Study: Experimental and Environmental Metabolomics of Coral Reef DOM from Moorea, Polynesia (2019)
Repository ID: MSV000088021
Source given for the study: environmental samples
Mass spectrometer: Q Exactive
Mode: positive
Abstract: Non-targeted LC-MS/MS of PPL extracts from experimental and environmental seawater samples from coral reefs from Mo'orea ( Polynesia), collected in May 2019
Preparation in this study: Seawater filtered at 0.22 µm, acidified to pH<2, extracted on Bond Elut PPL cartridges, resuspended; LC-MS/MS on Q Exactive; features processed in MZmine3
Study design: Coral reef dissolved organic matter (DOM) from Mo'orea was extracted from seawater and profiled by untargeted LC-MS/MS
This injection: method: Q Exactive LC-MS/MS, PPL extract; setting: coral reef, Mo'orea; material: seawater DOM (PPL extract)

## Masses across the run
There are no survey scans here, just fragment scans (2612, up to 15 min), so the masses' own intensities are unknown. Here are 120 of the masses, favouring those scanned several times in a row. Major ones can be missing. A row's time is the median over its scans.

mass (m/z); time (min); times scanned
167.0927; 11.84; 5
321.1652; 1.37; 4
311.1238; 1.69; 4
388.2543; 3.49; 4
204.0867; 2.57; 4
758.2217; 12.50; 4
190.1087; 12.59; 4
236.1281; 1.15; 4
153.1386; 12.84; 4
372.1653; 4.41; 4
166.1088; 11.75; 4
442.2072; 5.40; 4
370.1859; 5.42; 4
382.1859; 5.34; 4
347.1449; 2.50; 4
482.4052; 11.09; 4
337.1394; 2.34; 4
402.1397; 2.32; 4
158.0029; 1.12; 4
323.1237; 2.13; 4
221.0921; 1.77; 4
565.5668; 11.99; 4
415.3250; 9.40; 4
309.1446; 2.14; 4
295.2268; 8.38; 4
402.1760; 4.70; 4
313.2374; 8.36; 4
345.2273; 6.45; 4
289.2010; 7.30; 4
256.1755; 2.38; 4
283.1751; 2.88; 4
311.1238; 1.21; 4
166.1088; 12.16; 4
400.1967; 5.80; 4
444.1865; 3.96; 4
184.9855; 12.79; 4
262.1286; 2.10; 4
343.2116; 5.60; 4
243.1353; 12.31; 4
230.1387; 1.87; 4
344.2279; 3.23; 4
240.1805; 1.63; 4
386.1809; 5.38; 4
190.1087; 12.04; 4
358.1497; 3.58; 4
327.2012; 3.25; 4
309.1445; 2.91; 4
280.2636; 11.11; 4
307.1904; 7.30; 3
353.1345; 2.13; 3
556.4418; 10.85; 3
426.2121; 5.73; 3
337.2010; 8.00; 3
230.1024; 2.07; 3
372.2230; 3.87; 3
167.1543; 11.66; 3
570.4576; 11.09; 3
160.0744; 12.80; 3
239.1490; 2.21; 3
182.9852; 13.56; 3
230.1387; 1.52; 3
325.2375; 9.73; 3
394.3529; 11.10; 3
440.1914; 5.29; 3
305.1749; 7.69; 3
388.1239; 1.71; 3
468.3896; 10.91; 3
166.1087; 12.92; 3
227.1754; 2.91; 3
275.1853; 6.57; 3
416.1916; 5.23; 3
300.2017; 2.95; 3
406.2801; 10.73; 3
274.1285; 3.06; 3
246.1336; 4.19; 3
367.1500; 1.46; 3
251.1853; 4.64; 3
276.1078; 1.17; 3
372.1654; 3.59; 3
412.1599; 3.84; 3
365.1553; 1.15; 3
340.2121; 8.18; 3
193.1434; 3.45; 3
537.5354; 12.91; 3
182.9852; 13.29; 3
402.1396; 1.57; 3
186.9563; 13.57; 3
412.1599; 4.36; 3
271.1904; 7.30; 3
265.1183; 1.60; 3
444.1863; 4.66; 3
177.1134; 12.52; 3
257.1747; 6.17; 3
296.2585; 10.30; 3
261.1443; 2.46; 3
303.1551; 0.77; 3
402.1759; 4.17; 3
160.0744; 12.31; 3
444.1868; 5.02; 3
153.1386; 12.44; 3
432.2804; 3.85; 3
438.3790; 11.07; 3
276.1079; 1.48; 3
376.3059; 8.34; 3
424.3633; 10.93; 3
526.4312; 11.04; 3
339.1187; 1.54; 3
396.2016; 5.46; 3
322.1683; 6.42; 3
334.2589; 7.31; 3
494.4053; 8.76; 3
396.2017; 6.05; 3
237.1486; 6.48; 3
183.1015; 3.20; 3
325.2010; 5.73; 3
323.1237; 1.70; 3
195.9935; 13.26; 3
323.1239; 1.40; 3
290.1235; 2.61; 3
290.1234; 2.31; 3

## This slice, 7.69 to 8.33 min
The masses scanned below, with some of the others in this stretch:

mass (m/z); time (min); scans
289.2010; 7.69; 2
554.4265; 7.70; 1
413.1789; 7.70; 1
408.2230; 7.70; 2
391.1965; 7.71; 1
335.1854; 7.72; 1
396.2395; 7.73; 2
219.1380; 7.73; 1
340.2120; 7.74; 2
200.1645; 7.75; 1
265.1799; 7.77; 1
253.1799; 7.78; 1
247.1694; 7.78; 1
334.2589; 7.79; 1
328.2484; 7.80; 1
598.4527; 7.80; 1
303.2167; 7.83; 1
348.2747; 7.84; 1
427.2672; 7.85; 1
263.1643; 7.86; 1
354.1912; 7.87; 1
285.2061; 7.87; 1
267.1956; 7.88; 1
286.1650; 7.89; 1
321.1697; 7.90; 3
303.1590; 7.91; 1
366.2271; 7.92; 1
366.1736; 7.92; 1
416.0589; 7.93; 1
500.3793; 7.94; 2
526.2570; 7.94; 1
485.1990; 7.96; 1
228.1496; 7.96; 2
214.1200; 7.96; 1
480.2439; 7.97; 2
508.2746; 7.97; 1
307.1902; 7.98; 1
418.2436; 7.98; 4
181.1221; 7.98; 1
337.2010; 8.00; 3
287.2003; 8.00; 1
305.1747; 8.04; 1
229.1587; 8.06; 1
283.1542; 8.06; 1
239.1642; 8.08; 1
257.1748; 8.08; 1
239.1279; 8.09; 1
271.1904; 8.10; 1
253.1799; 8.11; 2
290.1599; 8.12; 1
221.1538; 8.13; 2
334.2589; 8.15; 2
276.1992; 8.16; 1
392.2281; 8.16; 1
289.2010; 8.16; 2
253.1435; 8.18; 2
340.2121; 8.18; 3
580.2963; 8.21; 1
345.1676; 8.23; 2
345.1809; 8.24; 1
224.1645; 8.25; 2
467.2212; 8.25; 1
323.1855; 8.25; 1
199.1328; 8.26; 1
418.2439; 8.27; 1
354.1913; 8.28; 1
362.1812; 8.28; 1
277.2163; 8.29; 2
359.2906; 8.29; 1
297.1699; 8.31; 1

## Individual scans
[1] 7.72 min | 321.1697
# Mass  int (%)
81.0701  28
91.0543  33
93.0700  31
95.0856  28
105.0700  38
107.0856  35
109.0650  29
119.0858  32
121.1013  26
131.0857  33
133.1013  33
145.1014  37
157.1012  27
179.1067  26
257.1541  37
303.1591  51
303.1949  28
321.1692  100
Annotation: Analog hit: artemisinin | CC1CCC2C(C)C(=O)OC3OC4(C)CCC1C32OO4 | [M+H-H2O]+ | delta +56.0262 | +C3H4O. Ion formula C18H25O5+. The link is tentative.
Peaks:
- 81.0701: C6H9+
- 91.0543: C7H7+
- 93.0700: C7H9+
- 95.0856: C7H11+
- 105.0700: C8H9+
- 107.0856: C8H11+
- 109.0650: C7H9O+
- 119.0858: C9H11+
- 121.1013: C9H13+
- 131.0857: C10H11+
- 133.1013: C10H13+
- 145.1014: C11H13+
- 179.1067: C11H15O2+
- 257.1541: C17H21O2+
- 303.1591: C18H23O4+
- 321.1692: precursor

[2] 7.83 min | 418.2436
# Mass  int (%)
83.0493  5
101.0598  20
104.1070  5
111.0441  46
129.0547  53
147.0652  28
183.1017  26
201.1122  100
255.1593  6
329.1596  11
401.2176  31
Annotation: Ion formula C20H36NO8+; adduct and structure open. (p = 1.00).
Peaks:
- 83.0493: C5H7O+
- 101.0598: C5H9O2+
- 111.0441: C6H7O2+
- 129.0547: C6H9O3+
- 147.0652: C6H11O4+
- 183.1017: C10H15O3+
- 201.1122: C10H17O4+
- 255.1593: C14H23O4+
- 329.1596: C16H25O7+
- 401.2176: C20H33O8+

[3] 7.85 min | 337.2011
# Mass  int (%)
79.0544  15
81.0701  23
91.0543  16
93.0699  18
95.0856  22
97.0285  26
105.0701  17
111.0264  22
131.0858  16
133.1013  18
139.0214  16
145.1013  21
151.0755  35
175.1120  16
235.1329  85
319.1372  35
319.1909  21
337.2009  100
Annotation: Ion formula C19H29O5+; adduct and structure open. (p = 1.00).
Peaks:
- 79.0544: C6H7+
- 81.0701: C6H9+
- 91.0543: C7H7+
- 93.0699: C7H9+
- 95.0856: C7H11+
- 97.0285: C5H5O2+
- 105.0701: C8H9+
- 131.0858: C10H11+
- 133.1013: C10H13+
- 145.1013: C11H13+
- 151.0755: C9H11O2+
- 175.1120: C12H15O+
- 235.1329: C14H19O3+
- 319.1909: C19H27O4+
- 337.2009: precursor

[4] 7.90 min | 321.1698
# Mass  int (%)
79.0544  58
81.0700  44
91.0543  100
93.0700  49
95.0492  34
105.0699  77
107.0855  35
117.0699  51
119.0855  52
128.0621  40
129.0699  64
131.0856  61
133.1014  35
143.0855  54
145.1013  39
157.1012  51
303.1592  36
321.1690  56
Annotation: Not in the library, but it fragments like 3-Hydroxy-5-isopropylidene-3,8-dimethyl-2,3,3a,4,5,8a-hexahydro-6(1H)-azulenone (CC(C)=C1CC2C(=C(C)CC1=O)CCC2(C)O) offset by +86.0004 = +C3H2O3. So [M+H]+ of C18H24O5. The link is tentative.
Peaks:
- 79.0544: C6H7+
- 81.0700: C6H9+
- 91.0543: C7H7+
- 93.0700: C7H9+
- 95.0492: C6H7O+
- 105.0699: C8H9+
- 107.0855: C8H11+
- 117.0699: C9H9+
- 119.0855: C9H11+
- 128.0621: C10H8+•
- 129.0699: C10H9+
- 131.0856: C10H11+
- 133.1014: C10H13+
- 143.0855: C11H11+
- 145.1013: C11H13+
- 157.1012: C12H13+
- 303.1592: C18H23O4+
- 321.1690: precursor

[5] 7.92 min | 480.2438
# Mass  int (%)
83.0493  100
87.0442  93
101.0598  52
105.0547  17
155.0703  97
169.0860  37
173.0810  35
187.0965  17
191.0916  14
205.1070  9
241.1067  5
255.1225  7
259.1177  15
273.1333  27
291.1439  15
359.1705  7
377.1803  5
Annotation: Ion C21H38NO11+, likely [M+NH4]+ of C21H34O11; structure open. (p = 1.00). Likely class: Carboxylic acids and derivatives.
Peaks:
- 83.0493: C5H7O+
- 87.0442: C4H7O2+
- 101.0598: C5H9O2+
- 105.0547: C4H9O3+
- 155.0703: C8H11O3+
- 169.0860: C9H13O3+
- 173.0810: C8H13O4+
- 187.0965: C9H15O4+
- 191.0916: C8H15O5+
- 205.1070: C9H17O5+
- 241.1067: C12H17O5+
- 255.1225: C13H19O5+
- 259.1177: C12H19O6+
- 273.1333: C13H21O6+
- 291.1439: C13H23O7+
- 359.1705: C17H27O8+
- 377.1803: C17H29O9+

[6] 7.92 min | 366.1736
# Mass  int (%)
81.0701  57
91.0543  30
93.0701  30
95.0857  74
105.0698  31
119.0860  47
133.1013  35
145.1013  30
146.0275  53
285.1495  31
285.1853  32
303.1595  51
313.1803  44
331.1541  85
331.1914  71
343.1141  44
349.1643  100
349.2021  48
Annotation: By mass alone: 145.1013 C11H13+, 133.1013 C10H13+, 119.0860 C9H11+, 105.0698 C8H9+, 95.0857 C7H11+, 93.0701 C7H9+, 91.0543 C7H7+, 81.0701 C6H9+.

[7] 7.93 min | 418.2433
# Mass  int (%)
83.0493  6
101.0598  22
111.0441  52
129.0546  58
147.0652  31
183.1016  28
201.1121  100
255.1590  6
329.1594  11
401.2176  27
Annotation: Ion formula C20H36NO8+; adduct and structure open. (p = 1.00).
Peaks:
- 83.0493: C5H7O+
- 101.0598: C5H9O2+
- 111.0441: C6H7O2+
- 129.0546: C6H9O3+
- 147.0652: C6H11O4+
- 183.1016: C10H15O3+
- 201.1121: C10H17O4+
- 255.1590: C14H23O4+
- 329.1594: C16H25O7+
- 401.2176: C20H33O8+

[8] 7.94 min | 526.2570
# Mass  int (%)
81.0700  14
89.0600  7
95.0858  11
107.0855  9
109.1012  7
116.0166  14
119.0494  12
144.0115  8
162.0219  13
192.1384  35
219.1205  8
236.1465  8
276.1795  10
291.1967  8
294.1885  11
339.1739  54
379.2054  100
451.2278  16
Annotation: By mass alone: 109.1012 C8H13+, 107.0855 C8H11+, 95.0858 C7H11+, 89.0600 C4H9O2+, 81.0700 C6H9+.

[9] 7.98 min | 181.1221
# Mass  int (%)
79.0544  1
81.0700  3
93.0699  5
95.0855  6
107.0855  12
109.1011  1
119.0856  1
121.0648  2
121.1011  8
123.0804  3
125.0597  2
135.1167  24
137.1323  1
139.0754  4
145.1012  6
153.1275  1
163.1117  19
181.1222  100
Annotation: [M+H]+, C11H16O2, C1(C)(C)CCCC2(C)OC(=O)C=C12, Dihydroactinidiolide [level 2].
Peaks:
- 79.0544: C6H7+
- 81.0700: C6H9+
- 93.0699: C7H9+
- 95.0855: C7H11+
- 107.0855: C8H11+
- 109.1011: C8H13+
- 119.0856: C9H11+
- 121.0648: C8H9O+
- 121.1011: C9H13+
- 123.0804: C8H11O+
- 125.0597: C7H9O2+
- 135.1167: C10H15+
- 137.1323: C10H17+
- 139.0754: C8H11O2+
- 145.1012: C11H13+
- 153.1275: C10H17O+
- 163.1117: C11H15O+
- 181.1222: precursor

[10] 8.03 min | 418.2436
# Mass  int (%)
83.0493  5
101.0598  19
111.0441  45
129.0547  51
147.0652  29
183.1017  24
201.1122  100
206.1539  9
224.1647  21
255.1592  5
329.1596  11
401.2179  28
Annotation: Ion formula C20H36NO8+; adduct and structure open. (p = 1.00).
Peaks:
- 83.0493: C5H7O+
- 101.0598: C5H9O2+
- 111.0441: C6H7O2+
- 129.0547: C6H9O3+
- 147.0652: C6H11O4+
- 183.1017: C10H15O3+
- 201.1122: C10H17O4+
- 206.1539: C13H20NO+
- 224.1647: C13H22NO2+
- 255.1592: C14H23O4+
- 329.1596: C16H25O7+
- 401.2179: C20H33O8+

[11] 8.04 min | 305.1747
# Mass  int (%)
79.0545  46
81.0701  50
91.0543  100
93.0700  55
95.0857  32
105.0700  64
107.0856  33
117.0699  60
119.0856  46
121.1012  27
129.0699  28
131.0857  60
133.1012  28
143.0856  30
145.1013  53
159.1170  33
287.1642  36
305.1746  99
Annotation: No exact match. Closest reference: 12,15-dihydroxy-7-methyl-8-oxabicyclo[11.3.0]hexadeca-2,10-dien-9-one, CC1CCCC=CC2CC(O)CC2C(O)C=CC(=O)O1 ([M+H-H2O]+ 263.1642), shifted by +42.0106 (+C2H2O). Ion formula C18H25O4+. Likely change: an acetyl group added. The formula is firmer than the structure.
Peaks:
- 79.0545: C6H7+
- 81.0701: C6H9+
- 91.0543: C7H7+
- 93.0700: C7H9+
- 95.0857: C7H11+
- 105.0700: C8H9+
- 107.0856: C8H11+
- 117.0699: C9H9+
- 119.0856: C9H11+
- 121.1012: C9H13+
- 129.0699: C10H9+
- 131.0857: C10H11+
- 133.1012: C10H13+
- 143.0856: C11H11+
- 145.1013: C11H13+
- 159.1170: C12H15+
- 287.1642: C18H23O3+
- 305.1746: precursor

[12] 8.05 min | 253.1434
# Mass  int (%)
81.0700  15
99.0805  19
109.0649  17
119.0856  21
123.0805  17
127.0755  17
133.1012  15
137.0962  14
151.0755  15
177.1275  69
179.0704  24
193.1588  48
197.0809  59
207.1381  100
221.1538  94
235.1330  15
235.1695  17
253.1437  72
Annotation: Ion C14H21O4+, likely [M+H]+ of C14H20O4; structure open. (p = 0.76).
Peaks:
- 81.0700: C6H9+
- 99.0805: C6H11O+
- 109.0649: C7H9O+
- 119.0856: C9H11+
- 123.0805: C8H11O+
- 127.0755: C7H11O2+
- 133.1012: C10H13+
- 137.0962: C9H13O+
- 151.0755: C9H11O2+
- 177.1275: C12H17O+
- 179.0704: C10H11O3+
- 197.0809: C10H13O4+
- 207.1381: C13H19O2+
- 235.1330: C14H19O3+
- 253.1437: precursor

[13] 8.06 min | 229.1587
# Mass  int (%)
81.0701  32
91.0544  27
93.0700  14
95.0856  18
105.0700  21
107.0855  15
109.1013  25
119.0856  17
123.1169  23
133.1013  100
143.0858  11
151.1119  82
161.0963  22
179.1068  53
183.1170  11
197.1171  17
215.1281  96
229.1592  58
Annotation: Ion formula C16H21O+; adduct and structure open. (p = 0.99).
Peaks:
- 81.0701: C6H9+
- 91.0544: C7H7+
- 93.0700: C7H9+
- 95.0856: C7H11+
- 105.0700: C8H9+
- 107.0855: C8H11+
- 109.1013: C8H13+
- 119.0856: C9H11+
- 123.1169: C9H15+
- 133.1013: C10H13+
- 143.0858: C11H11+
- 151.1119: C10H15O+
- 161.0963: C11H13O+
- 183.1170: C14H15+
- 229.1592: precursor

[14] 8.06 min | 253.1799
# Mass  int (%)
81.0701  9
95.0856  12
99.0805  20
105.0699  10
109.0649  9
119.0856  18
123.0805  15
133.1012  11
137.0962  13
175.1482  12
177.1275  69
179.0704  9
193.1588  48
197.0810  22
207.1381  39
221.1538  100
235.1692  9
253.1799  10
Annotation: Ion formula C15H25O3+; adduct and structure open. (p = 1.00).
Peaks:
- 81.0701: C6H9+
- 95.0856: C7H11+
- 99.0805: C6H11O+
- 105.0699: C8H9+
- 109.0649: C7H9O+
- 119.0856: C9H11+
- 123.0805: C8H11O+
- 133.1012: C10H13+
- 137.0962: C9H13O+
- 175.1482: C13H19+
- 177.1275: C12H17O+
- 193.1588: C13H21O+
- 207.1381: C13H19O2+
- 221.1538: C14H21O2+
- 235.1692: C15H23O2+
- 253.1799: precursor

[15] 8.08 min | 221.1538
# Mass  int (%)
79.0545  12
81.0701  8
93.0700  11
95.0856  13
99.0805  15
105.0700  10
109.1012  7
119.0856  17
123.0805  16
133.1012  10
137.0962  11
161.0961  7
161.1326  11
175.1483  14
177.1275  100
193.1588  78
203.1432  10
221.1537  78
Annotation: Ion formula C14H21O2+; adduct and structure open. (p = 1.00).
Peaks:
- 79.0545: C6H7+
- 81.0701: C6H9+
- 93.0700: C7H9+
- 95.0856: C7H11+
- 99.0805: C6H11O+
- 105.0700: C8H9+
- 109.1012: C8H13+
- 119.0856: C9H11+
- 123.0805: C8H11O+
- 133.1012: C10H13+
- 137.0962: C9H13O+
- 161.0961: C11H13O+
- 161.1326: C12H17+
- 175.1483: C13H19+
- 177.1275: C12H17O+
- 193.1588: C13H21O+
- 203.1432: C14H19O+
- 221.1537: precursor

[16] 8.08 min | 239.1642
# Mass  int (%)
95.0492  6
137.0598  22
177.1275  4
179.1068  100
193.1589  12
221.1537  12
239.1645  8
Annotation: Ion formula C14H23O3+; adduct and structure open. (p = 1.00).
Peaks:
- 95.0492: C6H7O+
- 137.0598: C8H9O2+
- 177.1275: C12H17O+
- 179.1068: C11H15O2+
- 193.1589: C13H21O+
- 221.1537: C14H21O2+
- 239.1645: precursor

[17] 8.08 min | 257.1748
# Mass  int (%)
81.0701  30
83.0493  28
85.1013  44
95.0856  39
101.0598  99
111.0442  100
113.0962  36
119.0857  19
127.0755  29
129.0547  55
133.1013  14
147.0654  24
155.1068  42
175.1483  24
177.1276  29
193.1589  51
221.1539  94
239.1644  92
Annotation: Ion formula C14H25O4+; adduct and structure open. (p = 1.00).
Peaks:
- 81.0701: C6H9+
- 83.0493: C5H7O+
- 85.1013: C6H13+
- 95.0856: C7H11+
- 101.0598: C5H9O2+
- 111.0442: C6H7O2+
- 113.0962: C7H13O+
- 119.0857: C9H11+
- 127.0755: C7H11O2+
- 129.0547: C6H9O3+
- 133.1013: C10H13+
- 147.0654: C6H11O4+
- 155.1068: C9H15O2+
- 175.1483: C13H19+
- 177.1276: C12H17O+
- 193.1589: C13H21O+
- 221.1539: C14H21O2+
- 239.1644: C14H23O3+

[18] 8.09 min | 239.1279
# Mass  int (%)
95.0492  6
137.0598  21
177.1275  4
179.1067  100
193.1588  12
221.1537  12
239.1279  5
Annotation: Ion C13H19O4+, likely [M+H]+ of C13H18O4; structure open. (p = 0.91).
Peaks:
- 95.0492: C6H7O+
- 137.0598: C8H9O2+
- 177.1275: C12H17O+
- 179.1067: C11H15O2+
- 239.1279: precursor

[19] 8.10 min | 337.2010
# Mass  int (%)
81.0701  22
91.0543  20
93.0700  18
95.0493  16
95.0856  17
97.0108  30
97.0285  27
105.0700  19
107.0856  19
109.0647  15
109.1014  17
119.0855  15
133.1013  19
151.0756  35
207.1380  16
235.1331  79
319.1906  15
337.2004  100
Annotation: Ion formula C19H29O5+; adduct and structure open. (p = 1.00).
Peaks:
- 81.0701: C6H9+
- 91.0543: C7H7+
- 93.0700: C7H9+
- 95.0493: C6H7O+
- 95.0856: C7H11+
- 97.0285: C5H5O2+
- 105.0700: C8H9+
- 107.0856: C8H11+
- 109.0647: C7H9O+
- 109.1014: C8H13+
- 119.0855: C9H11+
- 133.1013: C10H13+
- 151.0756: C9H11O2+
- 207.1380: C13H19O2+
- 235.1331: C14H19O3+
- 319.1906: C19H27O4+
- 337.2004: precursor

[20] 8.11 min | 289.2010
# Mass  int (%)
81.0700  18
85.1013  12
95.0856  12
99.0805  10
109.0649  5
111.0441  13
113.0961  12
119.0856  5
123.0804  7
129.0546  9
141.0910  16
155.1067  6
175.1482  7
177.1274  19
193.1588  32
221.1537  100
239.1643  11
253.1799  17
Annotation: Ion C15H29O5+, likely [M+H]+ of C15H28O5; structure open. (p = 1.00).
Peaks:
- 81.0700: C6H9+
- 85.1013: C6H13+
- 95.0856: C7H11+
- 99.0805: C6H11O+
- 109.0649: C7H9O+
- 111.0441: C6H7O2+
- 113.0961: C7H13O+
- 119.0856: C9H11+
- 123.0804: C8H11O+
- 129.0546: C6H9O3+
- 141.0910: C8H13O2+
- 155.1067: C9H15O2+
- 175.1482: C13H19+
- 177.1274: C12H17O+
- 193.1588: C13H21O+
- 221.1537: C14H21O2+
- 239.1643: C14H23O3+
- 253.1799: C15H25O3+

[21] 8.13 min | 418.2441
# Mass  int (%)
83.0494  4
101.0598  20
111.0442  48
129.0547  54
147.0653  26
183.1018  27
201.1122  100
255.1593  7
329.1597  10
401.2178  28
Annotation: Ion formula C20H36NO8+; adduct and structure open. (p = 1.00).
Peaks:
- 83.0494: C5H7O+
- 101.0598: C5H9O2+
- 111.0442: C6H7O2+
- 129.0547: C6H9O3+
- 147.0653: C6H11O4+
- 183.1018: C10H15O3+
- 201.1122: C10H17O4+
- 255.1593: C14H23O4+
- 329.1597: C16H25O7+
- 401.2178: C20H33O8+

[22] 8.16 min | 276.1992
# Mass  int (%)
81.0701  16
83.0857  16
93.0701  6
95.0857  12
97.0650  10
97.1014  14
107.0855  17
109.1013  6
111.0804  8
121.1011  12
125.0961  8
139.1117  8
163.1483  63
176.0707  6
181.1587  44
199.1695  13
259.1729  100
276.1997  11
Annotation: Best ion formula, uncertain: C14H30NO2S+. Another ion of the same compound would help confirm this. (p = 0.76).
Peaks:
- 81.0701: C6H9+
- 83.0857: C6H11+
- 93.0701: C7H9+
- 95.0857: C7H11+
- 97.0650: C6H9O+
- 97.1014: C7H13+
- 107.0855: C8H11+
- 109.1013: C8H13+
- 111.0804: C7H11O+
- 121.1011: C9H13+
- 125.0961: C8H13O+
- 139.1117: C9H15O+
- 163.1483: C12H19+
- 181.1587: C12H21O+
- 199.1695: C12H23O2+
- 259.1729: C14H27O2S+
- 276.1997: precursor

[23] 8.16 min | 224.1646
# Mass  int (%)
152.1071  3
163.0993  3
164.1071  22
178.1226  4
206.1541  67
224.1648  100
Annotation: Ion formula C13H22NO2+; adduct and structure open. (p = 1.00).
Peaks:
- 152.1071: C9H14NO+
- 164.1071: C10H14NO+
- 178.1226: C11H16NO+
- 206.1541: C13H20NO+
- 224.1648: precursor

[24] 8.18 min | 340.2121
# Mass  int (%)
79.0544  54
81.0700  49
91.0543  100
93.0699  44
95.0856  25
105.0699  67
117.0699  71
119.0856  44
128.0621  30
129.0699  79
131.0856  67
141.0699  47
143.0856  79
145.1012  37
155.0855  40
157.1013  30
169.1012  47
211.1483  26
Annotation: Ion C18H30NO5+, likely [M+NH4]+ of C18H26O5; structure open. (p = 0.95).
Peaks:
- 79.0544: C6H7+
- 81.0700: C6H9+
- 91.0543: C7H7+
- 93.0699: C7H9+
- 95.0856: C7H11+
- 105.0699: C8H9+
- 117.0699: C9H9+
- 119.0856: C9H11+
- 128.0621: C10H8+•
- 129.0699: C10H9+
- 131.0856: C10H11+
- 141.0699: C11H9+
- 143.0856: C11H11+
- 145.1012: C11H13+
- 155.0855: C12H11+
- 157.1013: C12H13+
- 169.1012: C13H13+
- 211.1483: C16H19+

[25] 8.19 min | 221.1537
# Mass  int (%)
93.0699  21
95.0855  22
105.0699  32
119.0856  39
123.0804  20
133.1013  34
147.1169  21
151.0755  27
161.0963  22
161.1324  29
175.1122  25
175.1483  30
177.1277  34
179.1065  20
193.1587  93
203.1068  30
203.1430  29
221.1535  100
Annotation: Ion formula C14H21O2+; adduct and structure open. (p = 1.00).
Peaks:
- 93.0699: C7H9+
- 95.0855: C7H11+
- 105.0699: C8H9+
- 119.0856: C9H11+
- 123.0804: C8H11O+
- 133.1013: C10H13+
- 147.1169: C11H15+
- 151.0755: C9H11O2+
- 161.0963: C11H13O+
- 161.1324: C12H17+
- 175.1122: C12H15O+
- 175.1483: C13H19+
- 177.1277: C12H17O+
- 179.1065: C11H15O2+
- 193.1587: C13H21O+
- 203.1430: C14H19O+
- 221.1535: precursor

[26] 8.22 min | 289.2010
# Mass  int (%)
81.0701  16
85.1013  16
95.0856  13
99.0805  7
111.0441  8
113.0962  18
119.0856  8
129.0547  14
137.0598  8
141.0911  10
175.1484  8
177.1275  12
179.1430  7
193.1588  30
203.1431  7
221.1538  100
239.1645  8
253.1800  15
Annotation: Ion C15H29O5+, likely [M+H]+ of C15H28O5; structure open. (p = 1.00).
Peaks:
- 81.0701: C6H9+
- 85.1013: C6H13+
- 95.0856: C7H11+
- 99.0805: C6H11O+
- 111.0441: C6H7O2+
- 113.0962: C7H13O+
- 119.0856: C9H11+
- 129.0547: C6H9O3+
- 137.0598: C8H9O2+
- 141.0911: C8H13O2+
- 175.1484: C13H19+
- 177.1275: C12H17O+
- 179.1430: C12H19O+
- 193.1588: C13H21O+
- 203.1431: C14H19O+
- 221.1538: C14H21O2+
- 239.1645: C14H23O3+
- 253.1800: C15H25O3+

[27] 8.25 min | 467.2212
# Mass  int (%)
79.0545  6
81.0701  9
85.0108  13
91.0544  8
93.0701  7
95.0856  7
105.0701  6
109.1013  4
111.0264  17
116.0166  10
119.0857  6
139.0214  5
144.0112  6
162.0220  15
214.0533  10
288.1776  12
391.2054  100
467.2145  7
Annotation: Candidate ion formulas, none certain: C23H35N2O6S+, score 0.72. Under C23H35N2O6S+: assigned ions: 391.2054 C21H31N2O3S+, 288.1776 C18H26NS+, 214.0533 C9H12NO3S+, 162.0220 C5H8NO3S+, 144.0112 C5H6NO2S+, 139.0214 C7H7OS+, 119.0857 C9H11+, 116.0166 C4H6NOS+, 111.0264 C6H7S+, 109.1013 C8H13+, 105.0701 C8H9+, 95.0856 C7H11+, 93.0701 C7H9+, 91.0544 C7H7+, 85.0108 C4H5S+, 81.0701 C6H9+, 79.0545 C6H7+.

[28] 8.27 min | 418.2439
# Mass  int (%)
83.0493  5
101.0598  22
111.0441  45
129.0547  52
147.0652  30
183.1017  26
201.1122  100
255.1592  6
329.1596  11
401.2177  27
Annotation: Ion formula C20H36NO8+; adduct and structure open. (p = 1.00).
Peaks:
- 83.0493: C5H7O+
- 101.0598: C5H9O2+
- 111.0441: C6H7O2+
- 129.0547: C6H9O3+
- 147.0652: C6H11O4+
- 183.1017: C10H15O3+
- 201.1122: C10H17O4+
- 255.1592: C14H23O4+
- 329.1596: C16H25O7+
- 401.2177: C20H33O8+

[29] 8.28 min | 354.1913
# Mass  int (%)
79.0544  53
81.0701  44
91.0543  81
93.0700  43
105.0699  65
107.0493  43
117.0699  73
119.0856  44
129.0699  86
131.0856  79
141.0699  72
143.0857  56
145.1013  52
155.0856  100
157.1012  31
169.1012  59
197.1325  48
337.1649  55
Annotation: Ion C18H28NO6+, likely [M+NH4]+ of C18H24O6; structure open. (p = 0.97).
Peaks:
- 79.0544: C6H7+
- 81.0701: C6H9+
- 91.0543: C7H7+
- 93.0700: C7H9+
- 105.0699: C8H9+
- 107.0493: C7H7O+
- 117.0699: C9H9+
- 119.0856: C9H11+
- 129.0699: C10H9+
- 131.0856: C10H11+
- 141.0699: C11H9+
- 143.0857: C11H11+
- 145.1013: C11H13+
- 155.0856: C12H11+
- 157.1012: C12H13+
- 169.1012: C13H13+
- 197.1325: C15H17+
- 337.1649: C18H25O6+

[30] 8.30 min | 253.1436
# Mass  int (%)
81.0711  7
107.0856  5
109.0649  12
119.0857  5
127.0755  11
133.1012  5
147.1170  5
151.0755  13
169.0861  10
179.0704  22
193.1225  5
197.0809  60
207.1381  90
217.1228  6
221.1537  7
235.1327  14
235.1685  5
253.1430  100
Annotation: Ion C14H21O4+, likely [M+H]+ of C14H20O4; structure open. (p = 0.91).
Peaks:
- 107.0856: C8H11+
- 109.0649: C7H9O+
- 119.0857: C9H11+
- 127.0755: C7H11O2+
- 133.1012: C10H13+
- 147.1170: C11H15+
- 151.0755: C9H11O2+
- 169.0861: C9H13O3+
- 179.0704: C10H11O3+
- 193.1225: C12H17O2+
- 197.0809: C10H13O4+
- 207.1381: C13H19O2+
- 217.1228: C14H17O2+
- 235.1327: C14H19O3+
- 253.1430: precursor

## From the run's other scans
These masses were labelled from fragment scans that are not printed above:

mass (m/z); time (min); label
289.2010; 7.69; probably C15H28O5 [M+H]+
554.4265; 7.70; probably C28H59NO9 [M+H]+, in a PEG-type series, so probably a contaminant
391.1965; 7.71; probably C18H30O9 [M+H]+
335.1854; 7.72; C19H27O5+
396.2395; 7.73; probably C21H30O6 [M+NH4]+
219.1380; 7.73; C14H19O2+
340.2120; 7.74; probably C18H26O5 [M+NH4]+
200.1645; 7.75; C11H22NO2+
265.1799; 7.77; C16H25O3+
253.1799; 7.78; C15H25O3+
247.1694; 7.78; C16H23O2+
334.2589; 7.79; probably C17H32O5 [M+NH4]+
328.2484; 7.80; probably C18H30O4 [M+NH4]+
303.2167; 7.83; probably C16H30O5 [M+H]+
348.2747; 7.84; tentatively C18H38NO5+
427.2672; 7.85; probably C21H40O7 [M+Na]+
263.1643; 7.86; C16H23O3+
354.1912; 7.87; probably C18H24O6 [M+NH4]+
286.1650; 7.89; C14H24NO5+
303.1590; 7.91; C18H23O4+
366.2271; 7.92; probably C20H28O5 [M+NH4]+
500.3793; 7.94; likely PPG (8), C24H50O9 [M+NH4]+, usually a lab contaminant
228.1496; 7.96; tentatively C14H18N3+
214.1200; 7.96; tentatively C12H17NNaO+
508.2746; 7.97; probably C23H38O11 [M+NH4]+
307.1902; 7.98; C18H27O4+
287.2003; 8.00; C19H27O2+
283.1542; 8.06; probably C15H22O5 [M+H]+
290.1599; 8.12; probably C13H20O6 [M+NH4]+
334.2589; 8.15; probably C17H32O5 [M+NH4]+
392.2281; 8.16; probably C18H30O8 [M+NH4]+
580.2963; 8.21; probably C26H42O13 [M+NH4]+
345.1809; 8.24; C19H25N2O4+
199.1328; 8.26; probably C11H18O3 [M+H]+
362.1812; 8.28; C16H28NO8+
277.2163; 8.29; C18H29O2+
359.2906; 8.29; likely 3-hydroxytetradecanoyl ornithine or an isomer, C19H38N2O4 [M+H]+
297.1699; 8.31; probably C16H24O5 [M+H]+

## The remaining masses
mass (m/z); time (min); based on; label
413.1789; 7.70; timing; probably [M+Na]+ of the molecule that gives 391.1965 (C18H30O9)
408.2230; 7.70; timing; probably [M+NH4]+ of the molecule that gives 391.1965 (C18H30O9)
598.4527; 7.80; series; likely an ethoxylated polymer, in a series with steps of C2H4O
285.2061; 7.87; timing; probably [M+H-H2O]+ of the molecule that gives 303.2167 (C16H30O5)
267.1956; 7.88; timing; probably [M+H-2H2O]+ of the molecule that gives 303.2167 (C16H30O5)
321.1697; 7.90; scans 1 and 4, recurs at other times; probably C18H24O5 [M+H]+ (perhaps background, or a peak's tail)
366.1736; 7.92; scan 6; unassigned
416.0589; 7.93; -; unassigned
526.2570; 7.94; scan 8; unassigned
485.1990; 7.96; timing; probably [M+Na]+ of the molecule that gives 480.2439 (C21H34O11)
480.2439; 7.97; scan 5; probably C21H34O11 [M+NH4]+
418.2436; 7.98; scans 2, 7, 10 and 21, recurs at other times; C20H36NO8+ (perhaps background, or a peak's tail)
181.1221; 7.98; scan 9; putatively Dihydroactinidiolide, C11H16O2 [M+H]+
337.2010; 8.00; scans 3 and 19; C19H29O5+
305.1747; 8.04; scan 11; C18H25O4+
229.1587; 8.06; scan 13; C16H21O+
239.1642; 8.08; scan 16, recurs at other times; C14H23O3+ (perhaps background, or a peak's tail)
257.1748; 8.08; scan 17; C14H25O4+
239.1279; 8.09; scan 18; probably C13H18O4 [M+H]+
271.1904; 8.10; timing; probably [M+H-H2O]+ of the molecule that gives 289.2010 (C15H28O5)
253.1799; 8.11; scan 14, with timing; probably [M+H-2H2O]+ of the molecule that gives 289.2010 (C15H28O5)
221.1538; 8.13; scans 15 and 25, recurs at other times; C14H21O2+ (perhaps background, or a peak's tail)
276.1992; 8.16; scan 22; tentatively C14H30NO2S+
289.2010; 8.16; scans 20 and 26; probably C15H28O5 [M+H]+
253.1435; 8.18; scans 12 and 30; probably C14H20O4 [M+H]+
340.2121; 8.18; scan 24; probably C18H26O5 [M+NH4]+
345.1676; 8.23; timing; probably [M+Na]+ of the molecule that gives 340.2121 (C18H26O5)
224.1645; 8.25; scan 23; C13H22NO2+
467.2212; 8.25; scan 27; unassigned
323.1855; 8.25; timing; probably [M+H]+ of the molecule that gives 340.2121 (C18H26O5)
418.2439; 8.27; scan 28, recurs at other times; C20H36NO8+ (perhaps background, or a peak's tail)
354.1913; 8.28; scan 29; probably C18H24O6 [M+NH4]+

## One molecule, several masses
- At 7.71 min, 3 masses probably come from one molecule, C18H30O9: 391.1965 [M+H]+, 413.1789 [M+Na]+ and 408.2230 [M+NH4]+.
- At 7.83 min, 3 masses probably come from one molecule, C16H30O5: 303.2167 [M+H]+, 285.2061 [M+H-H2O]+ and 267.1956 [M+H-2H2O]+.
- At 7.97 min, 2 masses probably come from one molecule, C21H34O11: 480.2439 [M+NH4]+ and 485.1990 [M+Na]+.
- At 8.16 min, 3 masses probably come from one molecule, C15H28O5: 289.2010 [M+H]+, 271.1904 [M+H-H2O]+ and 253.1799 [M+H-2H2O]+.
- At 8.18 min, 3 masses probably come from one molecule, C18H26O5: 340.2121 [M+NH4]+, 323.1855 [M+H]+ and 345.1676 [M+Na]+.